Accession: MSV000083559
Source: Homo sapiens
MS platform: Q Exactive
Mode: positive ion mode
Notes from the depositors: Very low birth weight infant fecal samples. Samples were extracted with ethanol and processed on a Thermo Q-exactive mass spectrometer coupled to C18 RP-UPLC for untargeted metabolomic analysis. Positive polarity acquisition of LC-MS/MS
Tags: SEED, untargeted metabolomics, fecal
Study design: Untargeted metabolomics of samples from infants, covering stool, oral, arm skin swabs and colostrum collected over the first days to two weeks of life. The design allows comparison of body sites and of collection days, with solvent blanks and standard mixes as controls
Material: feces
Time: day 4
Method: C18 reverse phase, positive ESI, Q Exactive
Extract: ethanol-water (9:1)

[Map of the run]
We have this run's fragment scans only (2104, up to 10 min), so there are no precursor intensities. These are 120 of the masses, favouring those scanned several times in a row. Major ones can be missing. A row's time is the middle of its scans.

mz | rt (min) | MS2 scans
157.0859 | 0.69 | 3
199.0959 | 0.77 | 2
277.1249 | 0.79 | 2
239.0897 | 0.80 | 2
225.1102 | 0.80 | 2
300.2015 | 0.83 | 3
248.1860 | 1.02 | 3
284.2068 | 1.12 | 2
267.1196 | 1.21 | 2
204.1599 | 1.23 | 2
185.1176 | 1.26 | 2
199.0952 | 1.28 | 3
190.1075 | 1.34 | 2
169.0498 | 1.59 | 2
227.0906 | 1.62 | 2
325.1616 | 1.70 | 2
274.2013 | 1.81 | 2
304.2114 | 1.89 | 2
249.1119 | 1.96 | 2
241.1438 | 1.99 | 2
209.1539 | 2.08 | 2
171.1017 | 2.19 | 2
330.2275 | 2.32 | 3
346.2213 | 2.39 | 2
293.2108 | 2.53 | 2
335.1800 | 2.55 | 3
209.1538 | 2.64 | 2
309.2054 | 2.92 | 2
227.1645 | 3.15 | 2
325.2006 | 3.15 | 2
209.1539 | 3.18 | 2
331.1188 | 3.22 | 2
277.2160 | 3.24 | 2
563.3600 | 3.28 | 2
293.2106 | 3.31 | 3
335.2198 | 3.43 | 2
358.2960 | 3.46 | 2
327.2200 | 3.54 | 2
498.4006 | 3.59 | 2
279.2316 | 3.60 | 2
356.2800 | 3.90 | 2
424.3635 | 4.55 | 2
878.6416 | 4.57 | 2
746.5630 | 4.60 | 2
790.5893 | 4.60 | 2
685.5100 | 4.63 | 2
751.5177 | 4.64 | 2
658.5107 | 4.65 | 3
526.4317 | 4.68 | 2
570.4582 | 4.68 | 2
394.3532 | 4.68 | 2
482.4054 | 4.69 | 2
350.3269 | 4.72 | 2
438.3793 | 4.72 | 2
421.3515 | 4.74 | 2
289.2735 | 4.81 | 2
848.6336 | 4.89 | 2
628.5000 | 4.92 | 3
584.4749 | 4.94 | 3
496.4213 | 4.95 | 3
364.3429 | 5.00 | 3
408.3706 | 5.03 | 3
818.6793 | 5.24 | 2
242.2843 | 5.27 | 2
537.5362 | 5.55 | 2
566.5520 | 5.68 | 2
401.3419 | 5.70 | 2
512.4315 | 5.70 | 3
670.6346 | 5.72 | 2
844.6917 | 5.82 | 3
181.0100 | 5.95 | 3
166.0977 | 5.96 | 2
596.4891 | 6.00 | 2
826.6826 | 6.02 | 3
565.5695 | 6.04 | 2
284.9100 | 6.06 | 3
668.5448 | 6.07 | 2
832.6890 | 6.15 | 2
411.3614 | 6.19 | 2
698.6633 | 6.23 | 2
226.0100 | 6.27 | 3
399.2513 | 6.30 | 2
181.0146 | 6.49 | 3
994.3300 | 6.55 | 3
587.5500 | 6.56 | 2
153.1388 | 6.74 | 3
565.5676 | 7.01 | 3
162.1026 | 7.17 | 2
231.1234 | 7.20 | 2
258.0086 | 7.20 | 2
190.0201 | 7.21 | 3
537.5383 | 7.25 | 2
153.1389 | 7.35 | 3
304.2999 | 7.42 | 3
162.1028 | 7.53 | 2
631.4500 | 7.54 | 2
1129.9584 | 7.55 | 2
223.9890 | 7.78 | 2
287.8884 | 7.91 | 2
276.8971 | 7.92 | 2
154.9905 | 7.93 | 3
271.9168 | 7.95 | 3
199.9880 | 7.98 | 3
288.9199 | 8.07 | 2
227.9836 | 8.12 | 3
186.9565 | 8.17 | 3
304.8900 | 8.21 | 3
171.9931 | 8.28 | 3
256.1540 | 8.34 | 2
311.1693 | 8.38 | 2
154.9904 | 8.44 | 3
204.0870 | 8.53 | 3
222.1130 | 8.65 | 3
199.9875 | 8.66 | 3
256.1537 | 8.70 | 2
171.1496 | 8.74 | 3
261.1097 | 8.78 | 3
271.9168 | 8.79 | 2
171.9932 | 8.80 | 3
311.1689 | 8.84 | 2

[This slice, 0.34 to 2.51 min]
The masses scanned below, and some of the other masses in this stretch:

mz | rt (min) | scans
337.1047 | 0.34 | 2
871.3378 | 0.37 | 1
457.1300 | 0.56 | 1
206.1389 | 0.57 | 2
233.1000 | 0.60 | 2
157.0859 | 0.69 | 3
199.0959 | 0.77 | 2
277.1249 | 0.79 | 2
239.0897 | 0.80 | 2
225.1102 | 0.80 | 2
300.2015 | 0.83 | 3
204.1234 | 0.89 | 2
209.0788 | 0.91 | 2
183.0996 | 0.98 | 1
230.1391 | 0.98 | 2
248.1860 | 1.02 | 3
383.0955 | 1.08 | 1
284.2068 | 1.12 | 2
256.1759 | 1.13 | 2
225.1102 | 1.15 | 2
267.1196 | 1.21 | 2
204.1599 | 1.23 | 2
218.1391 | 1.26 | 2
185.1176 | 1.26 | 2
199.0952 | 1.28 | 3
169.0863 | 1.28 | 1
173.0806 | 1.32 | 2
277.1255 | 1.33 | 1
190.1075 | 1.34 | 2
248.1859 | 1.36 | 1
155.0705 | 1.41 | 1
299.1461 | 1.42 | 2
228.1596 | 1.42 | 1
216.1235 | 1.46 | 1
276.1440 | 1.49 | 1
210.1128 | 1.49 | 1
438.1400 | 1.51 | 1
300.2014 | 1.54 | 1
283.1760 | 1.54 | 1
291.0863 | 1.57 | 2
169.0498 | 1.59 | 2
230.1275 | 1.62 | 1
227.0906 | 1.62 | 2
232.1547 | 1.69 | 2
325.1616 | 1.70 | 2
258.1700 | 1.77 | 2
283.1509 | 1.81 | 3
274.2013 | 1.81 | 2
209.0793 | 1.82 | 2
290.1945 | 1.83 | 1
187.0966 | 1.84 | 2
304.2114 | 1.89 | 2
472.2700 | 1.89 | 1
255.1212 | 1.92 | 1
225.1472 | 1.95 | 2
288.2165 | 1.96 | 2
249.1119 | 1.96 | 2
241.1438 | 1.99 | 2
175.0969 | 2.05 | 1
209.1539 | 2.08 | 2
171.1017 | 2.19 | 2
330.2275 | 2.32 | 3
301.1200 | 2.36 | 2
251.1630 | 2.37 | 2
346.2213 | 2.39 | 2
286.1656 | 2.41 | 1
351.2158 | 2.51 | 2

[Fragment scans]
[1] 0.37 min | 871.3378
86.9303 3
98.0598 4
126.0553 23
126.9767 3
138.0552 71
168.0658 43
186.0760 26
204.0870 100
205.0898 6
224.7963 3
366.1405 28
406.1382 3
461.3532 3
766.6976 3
Tentative composition C32H59N2O25+. (p = 0.61).
Assigned peaks:
- 98.0598 C5H8NO+
- 126.0553 C6H8NO2+
- 138.0552 C7H8NO2+
- 168.0658 C8H10NO3+
- 186.0760 C8H12NO4+
- 204.0870 C8H14NO5+
- 366.1405 C14H24NO10+
Candidates for C32H55NO25 [M+NH4]+, with the chance of each:
- 6% Lacto-N-fucopentaose-2, CC(=O)NC1C(OC2C(O)C(CO)OC(OC(C(O)CO)C(O)C(O)C=O)C2O)OC(CO)C(OC2OC(C)C(O)C(O)C2O)C1OC1OC(CO)C(O)C(O)C1O
- 5% CC(=O)NC1C(OC2C(O)C(CO)OC(OC(C(O)CO)C(O)C(O)C=O)C2O)OC(CO)C(OC2OC(CO)C(O)C(O)C2OC2OC(C)C(O)C(O)C2O)C1O
- 4% CC(=O)NC1C(OC2C(CO)OC(OC3C(CO)OC(O)C(O)C3O)C(O)C2O)OC(CO)C(OC2OC(CO)C(O)C(O)C2O)C1OC1OC(C)C(O)C(O)C1O
- 4% CC(=O)NC1C(OC2C(O)C(CO)OC(OC3C(CO)OC(O)C(O)C3O)C2O)OC(CO)C(OC2OC(CO)C(O)C(O)C2OC2OC(C)C(O)C(O)C2O)C1O
- 81% not listed

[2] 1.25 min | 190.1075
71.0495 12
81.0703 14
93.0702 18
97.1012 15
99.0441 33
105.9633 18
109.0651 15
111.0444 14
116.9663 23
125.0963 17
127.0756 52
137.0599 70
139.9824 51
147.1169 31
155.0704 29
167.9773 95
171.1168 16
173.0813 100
Ion C8H16NO4+, likely [M+NH4]+ of C8H12O4; structure open. (p = 0.95).
Assigned peaks:
- 71.0495 C4H7O+
- 81.0703 C6H9+
- 93.0702 C7H9+
- 97.1012 C7H13+ (loss of CH3NO4)
- 99.0441 C5H7O2+ (loss of C3H9NO2)
- 109.0651 C7H9O+
- 111.0444 C6H7O2+
- 127.0756 C7H11O2+ (loss of CH5NO2)
- 137.0599 C8H9O2+ (loss of 2 H2O + NH3)
- 155.0704 C8H11O3+ (loss of H2O + NH3)
- 173.0813 C8H13O4+ (loss of NH3)

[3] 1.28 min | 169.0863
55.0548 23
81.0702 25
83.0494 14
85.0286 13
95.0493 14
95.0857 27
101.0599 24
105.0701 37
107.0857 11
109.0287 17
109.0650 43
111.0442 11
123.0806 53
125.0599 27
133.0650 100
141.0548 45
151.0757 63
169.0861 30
Ion formula C9H13O3+; adduct and structure open. (p = 1.00).
Assigned peaks:
- 55.0548 C4H7+
- 81.0702 C6H9+ (loss of C3H4O3)
- 83.0494 C5H7O+ (loss of C4H6O2)
- 85.0286 C4H5O2+ (loss of C5H8O)
- 95.0493 C6H7O+ (loss of C3H6O2)
- 95.0857 C7H11+ (loss of C2H2O3)
- 101.0599 C5H9O2+ (loss of C4H4O)
- 105.0701 C8H9+ (loss of CH2O2 + H2O)
- 107.0857 C8H11+ (loss of CH2O3)
- 109.0287 C6H5O2+ (loss of C3H8O)
- 109.0650 C7H9O+ (loss of C2H4O2)
- 111.0442 C6H7O2+ (loss of C3H6O)
- 123.0806 C8H11O+ (loss of CH2O2)
- 125.0599 C7H9O2+ (loss of C2H4O)
- 133.0650 C9H9O+ (loss of 2 H2O)
- 141.0548 C7H9O3+ (loss of C2H4)
- 151.0757 C9H11O2+ (loss of H2O)
- 169.0861 precursor

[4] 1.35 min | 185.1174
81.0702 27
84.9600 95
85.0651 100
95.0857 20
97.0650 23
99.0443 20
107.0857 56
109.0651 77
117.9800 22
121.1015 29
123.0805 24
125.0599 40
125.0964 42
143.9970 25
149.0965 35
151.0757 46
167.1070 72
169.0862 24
Ion formula C10H17O3+; adduct and structure open. (p = 0.99).
Assigned peaks:
- 81.0702 C6H9+
- 85.0651 C5H9O+
- 95.0857 C7H11+ (loss of C3H6O3)
- 97.0650 C6H9O+ (loss of C4H8O2)
- 99.0443 C5H7O2+ (loss of C5H10O)
- 107.0857 C8H11+ (loss of C2H6O3)
- 109.0651 C7H9O+ (loss of C3H8O2)
- 121.1015 C9H13+ (loss of CH2O2 + H2O)
- 123.0805 C8H11O+ (loss of C2H6O2)
- 125.0599 C7H9O2+ (loss of C3H8O)
- 125.0964 C8H13O+ (loss of C2H4O2)
- 149.0965 C10H13O+ (loss of 2 H2O)
- 151.0757 C9H11O2+
- 167.1070 C10H15O2+ (loss of H2O)
- 169.0862 C9H13O3+ (loss of CH4)

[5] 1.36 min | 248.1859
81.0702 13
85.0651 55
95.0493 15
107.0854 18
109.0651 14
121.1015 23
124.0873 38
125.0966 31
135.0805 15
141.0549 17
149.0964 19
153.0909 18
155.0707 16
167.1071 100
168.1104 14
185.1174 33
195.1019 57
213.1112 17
Ion C12H26NO4+, likely [M+NH4]+ of C12H22O4; structure open. (p = 0.93).
Assigned peaks:
- 81.0702 C6H9+
- 85.0651 C5H9O+
- 95.0493 C6H7O+
- 107.0854 C8H11+
- 109.0651 C7H9O+
- 121.1015 C9H13+
- 125.0966 C8H13O+
- 135.0805 C9H11O+
- 149.0964 C10H13O+
- 153.0909 C9H13O2+
- 167.1071 C10H15O2+
- 185.1174 C10H17O3+

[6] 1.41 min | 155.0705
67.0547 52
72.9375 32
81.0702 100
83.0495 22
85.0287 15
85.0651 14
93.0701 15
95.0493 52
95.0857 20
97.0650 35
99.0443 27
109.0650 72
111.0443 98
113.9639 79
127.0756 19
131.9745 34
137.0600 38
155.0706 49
Ion formula C8H11O3+; adduct and structure open. (p = 1.00).
Assigned peaks:
- 67.0547 C5H7+ (loss of C3H4O3)
- 81.0702 C6H9+ (loss of C2H2O3)
- 83.0495 C5H7O+ (loss of C3H4O2)
- 85.0287 C4H5O2+ (loss of C4H6O)
- 85.0651 C5H9O+ (loss of C3H2O2)
- 93.0701 C7H9+ (loss of CH2O3)
- 95.0493 C6H7O+ (loss of C2H4O2)
- 97.0650 C6H9O+ (loss of C2H2O2)
- 99.0443 C5H7O2+ (loss of C3H4O)
- 109.0650 C7H9O+ (loss of CH2O2)
- 111.0443 C6H7O2+ (loss of C2H4O)
- 127.0756 C7H11O2+ (loss of CO)
- 137.0600 C8H9O2+ (loss of H2O)
- 155.0706 precursor

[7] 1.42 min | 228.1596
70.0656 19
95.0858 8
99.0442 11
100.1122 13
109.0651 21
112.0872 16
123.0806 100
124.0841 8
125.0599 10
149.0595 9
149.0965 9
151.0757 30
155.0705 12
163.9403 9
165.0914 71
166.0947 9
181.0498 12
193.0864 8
Ion C12H22NO3+, likely [M+NH4]+ of C12H18O3; structure open. (p = 0.91).
Assigned peaks:
- 95.0858 C7H11+
- 99.0442 C5H7O2+
- 109.0651 C7H9O+
- 123.0806 C8H11O+
- 125.0599 C7H9O2+
- 149.0965 C10H13O+
- 151.0757 C9H11O2+
- 155.0705 C8H11O3+ (loss of C4H11N)
- 165.0914 C10H13O2+

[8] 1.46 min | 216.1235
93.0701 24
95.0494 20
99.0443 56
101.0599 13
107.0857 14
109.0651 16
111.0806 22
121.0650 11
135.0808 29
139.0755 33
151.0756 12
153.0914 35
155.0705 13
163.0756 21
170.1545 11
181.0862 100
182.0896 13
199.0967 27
Ion C10H18NO4+, likely [M+NH4]+ of C10H14O4; structure open. (p = 0.99).
Assigned peaks:
- 93.0701 C7H9+
- 95.0494 C6H7O+
- 99.0443 C5H7O2+
- 101.0599 C5H9O2+
- 107.0857 C8H11+
- 109.0651 C7H9O+
- 111.0806 C7H11O+
- 121.0650 C8H9O+
- 135.0808 C9H11O+
- 139.0755 C8H11O2+ (loss of C2H7NO2)
- 151.0756 C9H11O2+
- 153.0914 C9H13O2+ (loss of CH5NO2)
- 155.0705 C8H11O3+ (loss of C2H7NO)
- 163.0756 C10H11O2+ (loss of 2 H2O + NH3)
- 181.0862 C10H13O3+ (loss of H2O + NH3)
- 199.0967 C10H15O4+ (loss of NH3)
Candidates for C10H14O4 [M+NH4]+, with the chance of each:
- 23% 1-(2-methyl-5-oxooxolan-2-yl)pentane-1,4-dione, CC(=O)CCC(=O)C1(C)CCC(=O)O1
- 3% CC1C2OC3(C)CC(=O)C1CC3(O)O2
- 74% not listed

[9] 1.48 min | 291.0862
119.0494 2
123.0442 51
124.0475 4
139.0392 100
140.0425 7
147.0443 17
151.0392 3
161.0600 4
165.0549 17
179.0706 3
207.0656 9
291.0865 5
Putatively epicatechin (C15H14O6, [M+H]+): Oc1cc(O)c2c(c1)OC(c1ccc(O)c(O)c1)C(O)C2 Alternative with the same formula: 3`,4,4`,5,7-Pentahydroxyflavan (Oc1cc(O)c2c(c1)OC(c1ccc(O)c(O)c1)CC2O).
Assigned peaks:
- 119.0494 C8H7O+
- 123.0442 C7H7O2+
- 139.0392 C7H7O3+
- 147.0443 C9H7O2+
- 151.0392 C8H7O3+
- 161.0600 C10H9O2+
- 165.0549 C9H9O3+
- 179.0706 C10H11O3+
- 207.0656 C11H11O4+ (loss of C4H4O2)
- 291.0865 precursor

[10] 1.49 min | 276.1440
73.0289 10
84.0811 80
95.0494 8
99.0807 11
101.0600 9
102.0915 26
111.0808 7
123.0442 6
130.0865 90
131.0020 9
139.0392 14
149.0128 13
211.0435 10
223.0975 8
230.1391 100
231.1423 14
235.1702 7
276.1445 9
Ion C12H22NO6+, likely [M+H]+ of C12H21NO6; structure open. (p = 0.85). Likely class: Carboxylic acids and derivatives.
Assigned peaks:
- 73.0289 C3H5O2+
- 84.0811 C5H10N+
- 95.0494 C6H7O+
- 99.0807 C6H11O+
- 101.0600 C5H9O2+
- 102.0915 C5H12NO+
- 111.0808 C7H11O+
- 123.0442 C7H7O2+
- 130.0865 C6H12NO2+
- 139.0392 C7H7O3+
- 223.0975 C12H15O4+ (loss of 2 H2O + NH3)
- 230.1391 C11H20NO4+ (loss of CH2O2)
- 276.1445 precursor

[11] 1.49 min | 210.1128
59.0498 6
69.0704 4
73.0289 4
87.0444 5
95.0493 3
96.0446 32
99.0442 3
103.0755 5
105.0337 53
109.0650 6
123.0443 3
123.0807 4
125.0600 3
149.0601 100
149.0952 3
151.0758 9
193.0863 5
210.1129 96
Ion formula C11H16NO3+; adduct and structure open. (p = 0.96).
Assigned peaks:
- 59.0498 C3H7O+
- 69.0704 C5H9+
- 87.0444 C4H7O2+
- 96.0446 C5H6NO+
- 103.0755 C5H11O2+
- 105.0337 C7H5O+
- 109.0650 C7H9O+
- 149.0601 C9H9O2+ (loss of C2H7NO)
- 151.0758 C9H11O2+ (loss of C2H5NO)
- 193.0863 C11H13O3+ (loss of NH3)
- 210.1129 precursor
Candidates for C11H15NO3 [M+H]+, with the chance of each:
- 22% N,N-bis(2-hydroxyethyl)benzamide, O=C(c1ccccc1)N(CCO)CCO
- 78% not listed

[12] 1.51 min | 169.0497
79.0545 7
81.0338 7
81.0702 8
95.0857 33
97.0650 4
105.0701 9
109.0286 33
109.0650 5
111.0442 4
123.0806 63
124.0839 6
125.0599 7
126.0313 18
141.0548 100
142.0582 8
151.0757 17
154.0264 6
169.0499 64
Ion C8H9O4+, likely [M+H]+ of C8H8O4; structure open. (p = 0.96).
Assigned peaks:
- 79.0545 C6H7+ (loss of C2H2O4)
- 81.0338 C5H5O+ (loss of C3H4O3)
- 81.0702 C6H9+ (loss of C2O4)
- 109.0286 C6H5O2+ (loss of C2H4O2)
- 125.0599 C7H9O2+ (loss of CO2)
- 126.0313 C6H6O3+•
- 141.0548 C7H9O3+ (loss of CO)
- 169.0499 precursor
Candidates for C8H8O4 [M+H]+, with the chance of each:
- 18% 2,6-Dimethoxyquinone, COC1=CC(=O)C=C(OC)C1=O
- 14% 2,5-Dimethoxy-1,4-benzoquinone, COC1=CC(=O)C(OC)=CC1=O
- 5% 4,5-dimethoxycyclohexa-3,5-diene-1,2-dione, COC1=CC(=O)C(=O)C=C1OC
- 4% 3,5-dimethoxycyclohexa-3,5-diene-1,2-dione, COC1=CC(=O)C(=O)C(OC)=C1
- 59% not listed

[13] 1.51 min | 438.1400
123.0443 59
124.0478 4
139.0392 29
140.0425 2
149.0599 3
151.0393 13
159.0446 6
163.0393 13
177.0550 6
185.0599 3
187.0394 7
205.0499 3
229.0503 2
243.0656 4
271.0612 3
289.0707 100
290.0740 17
Ion C20H24NO10+, likely [M+NH4]+ of C20H20O10; structure open. (p = 0.99). Likely class: Flavonoids.
Assigned peaks:
- 123.0443 C7H7O2+
- 139.0392 C7H7O3+
- 151.0393 C8H7O3+
- 159.0446 C10H7O2+
- 163.0393 C9H7O3+
- 177.0550 C10H9O3+
- 187.0394 C11H7O3+
- 243.0656 C14H11O4+
- 289.0707 C15H13O6+

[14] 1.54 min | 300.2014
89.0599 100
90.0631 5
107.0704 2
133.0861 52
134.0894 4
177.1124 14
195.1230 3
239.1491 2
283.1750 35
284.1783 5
Hexaethylene glycol, OCCOCCOCCOCCOCCOCCO; C12H26O7, [M+NH4]+. No standard was run. (p = 0.94). Likely class: Organooxygen compounds.
Assigned peaks:
- 89.0599 C4H9O2+ from *CCOCCO
- 133.0861 C6H13O3+ from *CCOCCOCCO
- 283.1750 C12H27O7+ (loss of NH3)
Candidates for C12H26O7 [M+NH4]+, with the chance of each:
- 94% Hexaethylene glycol, OCCOCCOCCOCCOCCOCCO
- 6% not listed

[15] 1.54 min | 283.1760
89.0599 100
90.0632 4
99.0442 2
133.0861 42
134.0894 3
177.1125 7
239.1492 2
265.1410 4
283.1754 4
[M+H]+, C12H26O7, OCCOCCOCCOCCOCCOCCO, Hexaethylene glycol [level 2] Isomers are not excluded.
Assigned peaks:
- 89.0599 C4H9O2+ from *CCOCCO
- 133.0861 C6H13O3+ from *CCOCCOCCO
- 177.1125 C8H17O4+ from *CCOCCOCCOCCO
- 239.1492 C10H23O6+ (loss of C2H4O)
- 283.1754 precursor

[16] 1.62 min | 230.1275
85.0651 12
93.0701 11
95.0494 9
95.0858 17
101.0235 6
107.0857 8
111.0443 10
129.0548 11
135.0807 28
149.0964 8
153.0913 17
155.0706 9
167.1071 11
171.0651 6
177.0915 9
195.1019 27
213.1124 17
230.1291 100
Small ions: 107.0857 C8H11+, 95.0858 C7H11+, 93.0701 C7H9+. Formula: undetermined. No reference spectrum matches.

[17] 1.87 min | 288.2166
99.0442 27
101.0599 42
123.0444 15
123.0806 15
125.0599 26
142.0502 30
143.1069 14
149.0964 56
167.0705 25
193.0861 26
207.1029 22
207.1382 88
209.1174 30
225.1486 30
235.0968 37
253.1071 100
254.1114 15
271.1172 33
Tentative composition C15H30NO4+. (p = 0.81).
Assigned peaks:
- 99.0442 C5H7O2+
- 101.0599 C5H9O2+
- 123.0444 C7H7O2+
- 123.0806 C8H11O+
- 125.0599 C7H9O2+
- 143.1069 C8H15O2+
- 149.0964 C10H13O+
- 207.1382 C13H19O2+
- 225.1486 C13H21O3+

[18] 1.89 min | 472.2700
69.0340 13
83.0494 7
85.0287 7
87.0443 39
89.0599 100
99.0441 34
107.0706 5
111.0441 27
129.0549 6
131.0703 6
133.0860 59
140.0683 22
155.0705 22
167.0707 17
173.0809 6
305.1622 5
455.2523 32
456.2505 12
Small ions: 107.0706 C4H11O3+, 89.0599 C4H9O2+, 87.0443 C4H7O2+, 85.0287 C4H5O2+, 69.0340 C4H5O+. Possible markers: 89.0599 (polyethylene glycol unit). Formula candidates: C27H38NO6+, score 0.40. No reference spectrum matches.

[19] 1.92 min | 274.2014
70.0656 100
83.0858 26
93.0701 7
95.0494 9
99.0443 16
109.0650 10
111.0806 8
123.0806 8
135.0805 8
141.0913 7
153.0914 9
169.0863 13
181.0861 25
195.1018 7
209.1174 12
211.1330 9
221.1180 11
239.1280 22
Tentative composition C14H28NO4+. (p = 0.81).
Assigned peaks:
- 83.0858 C6H11+
- 93.0701 C7H9+
- 95.0494 C6H7O+
- 99.0443 C5H7O2+
- 109.0650 C7H9O+
- 111.0806 C7H11O+
- 123.0806 C8H11O+
- 135.0805 C9H11O+
- 141.0913 C8H13O2+
- 211.1330 C12H19O3+

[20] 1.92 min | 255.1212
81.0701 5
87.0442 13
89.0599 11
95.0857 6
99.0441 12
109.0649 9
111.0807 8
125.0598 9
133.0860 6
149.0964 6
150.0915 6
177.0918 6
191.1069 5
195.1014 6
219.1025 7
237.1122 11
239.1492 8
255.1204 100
Small ions: 95.0857 C7H11+, 89.0599 C4H9O2+, 87.0442 C4H7O2+, 81.0701 C6H9+. Possible markers: 89.0599 (polyethylene glycol unit). Formula: undetermined. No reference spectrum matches.

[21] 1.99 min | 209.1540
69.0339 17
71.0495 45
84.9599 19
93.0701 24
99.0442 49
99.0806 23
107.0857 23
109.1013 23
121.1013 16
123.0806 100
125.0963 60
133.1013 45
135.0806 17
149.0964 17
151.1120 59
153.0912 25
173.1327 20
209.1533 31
Ion C13H21O2+, likely [M+H]+ of C13H20O2; structure open. (p = 0.79).
Assigned peaks:
- 69.0339 C4H5O+
- 71.0495 C4H7O+
- 93.0701 C7H9+
- 99.0442 C5H7O2+
- 99.0806 C6H11O+
- 107.0857 C8H11+
- 109.1013 C8H13+
- 121.1013 C9H13+ (loss of C4H8O2)
- 123.0806 C8H11O+ (loss of C5H10O)
- 125.0963 C8H13O+ (loss of C5H8O)
- 133.1013 C10H13+ (loss of C3H8O2)
- 135.0806 C9H11O+ (loss of C4H10O)
- 149.0964 C10H13O+ (loss of C3H8O)
- 151.1120 C10H15O+ (loss of C3H6O)
- 153.0912 C9H13O2+ (loss of C4H8)
- 173.1327 C13H17+ (loss of 2 H2O)
- 209.1533 precursor
Candidates for C13H20O2 [M+H]+, with the chance of each:
- 13% CC(=O)C=CC12OC1(C)CCCC2(C)C
- 9% 3,5,5-trimethyl-4-(3-oxobutyl)cyclohex-2-en-1-one, CC(=O)CCC1C(C)=CC(=O)CC1(C)C
- 78% not listed

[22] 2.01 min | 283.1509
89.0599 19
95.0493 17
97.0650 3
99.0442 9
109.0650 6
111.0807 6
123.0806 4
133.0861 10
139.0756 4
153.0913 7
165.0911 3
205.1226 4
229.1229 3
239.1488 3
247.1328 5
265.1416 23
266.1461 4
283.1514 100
Ion C13H24NaO5+, likely [M+Na]+ of C13H24O5; structure open. A better scan would help confirm this. (p = 0.72).
Assigned peaks:
- 89.0599 C4H9O2+
- 95.0493 C6H7O+
- 97.0650 C6H9O+
- 99.0442 C5H7O2+
- 109.0650 C7H9O+
- 111.0807 C7H11O+
- 123.0806 C8H11O+
- 133.0861 C6H13O3+
- 139.0756 C8H11O2+
- 153.0913 C9H13O2+
- 165.0911 C10H13O2+
- 205.1226 C13H17O2+
- 265.1416 C13H22NaO4+ (loss of H2O)
- 283.1514 precursor

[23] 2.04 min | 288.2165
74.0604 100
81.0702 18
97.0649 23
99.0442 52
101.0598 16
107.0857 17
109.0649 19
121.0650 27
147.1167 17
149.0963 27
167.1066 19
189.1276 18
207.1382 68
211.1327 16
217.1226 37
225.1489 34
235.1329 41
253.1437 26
Tentative composition C15H30NO4+. A better scan would help confirm this. (p = 0.76).
Assigned peaks:
- 81.0702 C6H9+
- 97.0649 C6H9O+
- 99.0442 C5H7O2+
- 101.0598 C5H9O2+
- 107.0857 C8H11+
- 109.0649 C7H9O+
- 121.0650 C8H9O+
- 147.1167 C11H15+
- 149.0963 C10H13O+
- 189.1276 C13H17O+
- 207.1382 C13H19O2+
- 211.1327 C12H19O3+
- 225.1489 C13H21O3+

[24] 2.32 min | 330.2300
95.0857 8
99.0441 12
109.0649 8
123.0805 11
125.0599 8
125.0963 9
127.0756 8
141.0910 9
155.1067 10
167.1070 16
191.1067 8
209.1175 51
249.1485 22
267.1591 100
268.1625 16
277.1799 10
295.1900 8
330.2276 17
Ion C17H32NO5+, likely [M+NH4]+ of C17H28O5; structure open. (p = 0.84).
Assigned peaks:
- 95.0857 C7H11+
- 99.0441 C5H7O2+
- 109.0649 C7H9O+
- 123.0805 C8H11O+
- 125.0599 C7H9O2+
- 125.0963 C8H13O+
- 127.0756 C7H11O2+
- 141.0910 C8H13O2+
- 155.1067 C9H15O2+
- 167.1070 C10H15O2+
- 249.1485 C15H21O3+
- 267.1591 C15H23O4+
- 277.1799 C17H25O3+ (loss of 2 H2O + NH3)
- 295.1900 C17H27O4+ (loss of H2O + NH3)
- 330.2276 precursor
Candidates for C17H28O5 [M+NH4]+, with the chance of each:
- 23% Arteether, CCOC1OC2OC3(C)CCC4C(C)CCC(C1C)C24OO3
- 77% not listed

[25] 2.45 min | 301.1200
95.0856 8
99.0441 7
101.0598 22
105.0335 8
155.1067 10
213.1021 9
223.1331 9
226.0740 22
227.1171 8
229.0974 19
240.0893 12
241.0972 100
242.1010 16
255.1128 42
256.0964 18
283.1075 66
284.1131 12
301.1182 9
Ion C16H17N2O4+, likely [M+H]+ of C16H16N2O4; structure open. (p = 0.86).
Assigned peaks:
- 95.0856 C7H11+
- 99.0441 C5H7O2+
- 101.0598 C5H9O2+
- 105.0335 C7H5O+
- 213.1021 C13H13N2O+ (loss of C3H4O3)
- 226.0740 C13H10N2O2+•
- 227.1171 C14H15N2O+ (loss of C2H2O3)
- 229.0974 C13H13N2O2+ (loss of C3H4O2)
- 240.0893 C14H12N2O2+•
- 241.0972 C14H13N2O2+ (loss of C2H4O2)
- 255.1128 C15H15N2O2+ (loss of CH2O2)
- 256.0964 C15H14NO3+ (loss of CH3NO)
- 283.1075 C16H15N2O3+ (loss of H2O)
- 301.1182 precursor

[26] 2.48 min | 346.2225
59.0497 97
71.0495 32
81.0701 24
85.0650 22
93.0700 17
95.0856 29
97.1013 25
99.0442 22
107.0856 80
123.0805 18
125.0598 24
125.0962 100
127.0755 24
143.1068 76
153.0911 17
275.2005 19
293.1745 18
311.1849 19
Ion C17H32NO6+, likely [M+NH4]+ of C17H28O6; structure open. (p = 0.84).
Assigned peaks:
- 59.0497 C3H7O+
- 71.0495 C4H7O+
- 81.0701 C6H9+
- 85.0650 C5H9O+
- 93.0700 C7H9+
- 95.0856 C7H11+
- 97.1013 C7H13+
- 99.0442 C5H7O2+
- 107.0856 C8H11+
- 123.0805 C8H11O+
- 125.0598 C7H9O2+
- 125.0962 C8H13O+
- 127.0755 C7H11O2+
- 143.1068 C8H15O2+
- 153.0911 C9H13O2+
- 293.1745 C17H25O4+ (loss of 2 H2O + NH3)
- 311.1849 C17H27O5+ (loss of H2O + NH3)

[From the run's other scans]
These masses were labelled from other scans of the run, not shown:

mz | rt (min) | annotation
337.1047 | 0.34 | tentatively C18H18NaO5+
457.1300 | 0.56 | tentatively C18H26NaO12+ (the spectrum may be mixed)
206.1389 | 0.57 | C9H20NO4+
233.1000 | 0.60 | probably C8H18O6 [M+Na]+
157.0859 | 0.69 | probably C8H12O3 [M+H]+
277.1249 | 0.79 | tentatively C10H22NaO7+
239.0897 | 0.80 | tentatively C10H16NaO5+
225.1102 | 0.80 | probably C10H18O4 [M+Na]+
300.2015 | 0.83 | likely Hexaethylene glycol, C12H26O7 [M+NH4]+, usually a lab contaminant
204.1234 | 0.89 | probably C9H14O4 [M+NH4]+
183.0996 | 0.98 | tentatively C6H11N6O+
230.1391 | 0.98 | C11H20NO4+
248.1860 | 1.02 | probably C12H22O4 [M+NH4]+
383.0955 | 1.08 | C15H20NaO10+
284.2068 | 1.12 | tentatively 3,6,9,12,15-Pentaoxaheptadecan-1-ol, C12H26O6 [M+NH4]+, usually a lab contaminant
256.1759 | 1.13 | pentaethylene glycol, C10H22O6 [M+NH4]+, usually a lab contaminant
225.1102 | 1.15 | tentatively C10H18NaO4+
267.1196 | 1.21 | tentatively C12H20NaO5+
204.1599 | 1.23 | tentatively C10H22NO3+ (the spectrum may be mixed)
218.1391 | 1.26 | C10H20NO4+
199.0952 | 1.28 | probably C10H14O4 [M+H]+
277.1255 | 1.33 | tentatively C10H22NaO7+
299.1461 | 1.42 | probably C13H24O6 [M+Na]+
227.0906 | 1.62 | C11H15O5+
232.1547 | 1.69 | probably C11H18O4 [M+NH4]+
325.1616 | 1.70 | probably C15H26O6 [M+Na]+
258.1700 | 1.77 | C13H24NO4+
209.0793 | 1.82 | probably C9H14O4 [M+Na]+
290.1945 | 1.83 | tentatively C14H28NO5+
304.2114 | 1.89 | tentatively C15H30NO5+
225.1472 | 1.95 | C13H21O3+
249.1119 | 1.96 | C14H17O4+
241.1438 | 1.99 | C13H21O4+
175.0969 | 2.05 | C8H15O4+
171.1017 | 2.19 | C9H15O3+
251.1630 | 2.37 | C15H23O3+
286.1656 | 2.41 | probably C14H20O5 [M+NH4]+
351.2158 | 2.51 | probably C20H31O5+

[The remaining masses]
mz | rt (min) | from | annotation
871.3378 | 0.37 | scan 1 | tentatively C32H59N2O25+
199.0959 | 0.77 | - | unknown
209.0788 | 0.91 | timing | probably [M+Na]+ of the molecule that gives 204.1234 (C9H14O4)
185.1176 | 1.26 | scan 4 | C10H17O3+
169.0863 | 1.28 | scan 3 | C9H13O3+
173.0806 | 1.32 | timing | probably [M+H]+ of the molecule that gives 190.1075 (C8H12O4)
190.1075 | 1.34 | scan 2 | probably C8H12O4 [M+NH4]+
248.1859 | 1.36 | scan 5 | probably C12H22O4 [M+NH4]+
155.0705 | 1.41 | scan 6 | C8H11O3+
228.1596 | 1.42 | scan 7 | probably C12H18O3 [M+NH4]+
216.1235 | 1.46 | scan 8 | probably C10H14O4 [M+NH4]+
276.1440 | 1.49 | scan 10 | probably C12H21NO6 [M+H]+
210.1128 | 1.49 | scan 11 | C11H16NO3+
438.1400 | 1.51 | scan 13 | probably C20H20O10 [M+NH4]+
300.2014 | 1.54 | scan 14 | Hexaethylene glycol, C12H26O7 [M+NH4]+, usually a lab contaminant
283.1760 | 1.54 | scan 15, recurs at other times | putatively Hexaethylene glycol, C12H26O7 [M+H]+, usually a lab contaminant (perhaps background, or a peak's tail)
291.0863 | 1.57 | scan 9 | putatively epicatechin or an isomer, C15H14O6 [M+H]+
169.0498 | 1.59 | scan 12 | probably C8H8O4 [M+H]+
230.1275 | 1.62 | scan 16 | unknown
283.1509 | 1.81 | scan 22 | probably C13H24O5 [M+Na]+
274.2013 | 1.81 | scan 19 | tentatively C14H28NO4+
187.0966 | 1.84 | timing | probably [M+H]+ of the molecule that gives 209.0793 (C9H14O4)
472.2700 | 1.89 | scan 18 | unknown
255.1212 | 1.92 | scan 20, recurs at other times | unknown (perhaps background, or a peak's tail)
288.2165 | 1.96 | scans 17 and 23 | tentatively C15H30NO4+
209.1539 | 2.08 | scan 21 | probably C13H20O2 [M+H]+
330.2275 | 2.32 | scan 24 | probably C17H28O5 [M+NH4]+
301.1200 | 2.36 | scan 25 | probably C16H16N2O4 [M+H]+
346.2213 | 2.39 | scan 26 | probably C17H28O6 [M+NH4]+

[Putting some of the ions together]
- At 0.89 min, 2 masses probably come from one molecule, C9H14O4: 204.1234 [M+NH4]+ and 209.0788 [M+Na]+.
- At 1.34 min, 2 masses probably come from one molecule, C8H12O4: 190.1075 [M+NH4]+ and 173.0806 [M+H]+.
- At 1.82 min, 2 masses probably come from one molecule, C9H14O4: 209.0793 [M+Na]+ and 187.0966 [M+H]+.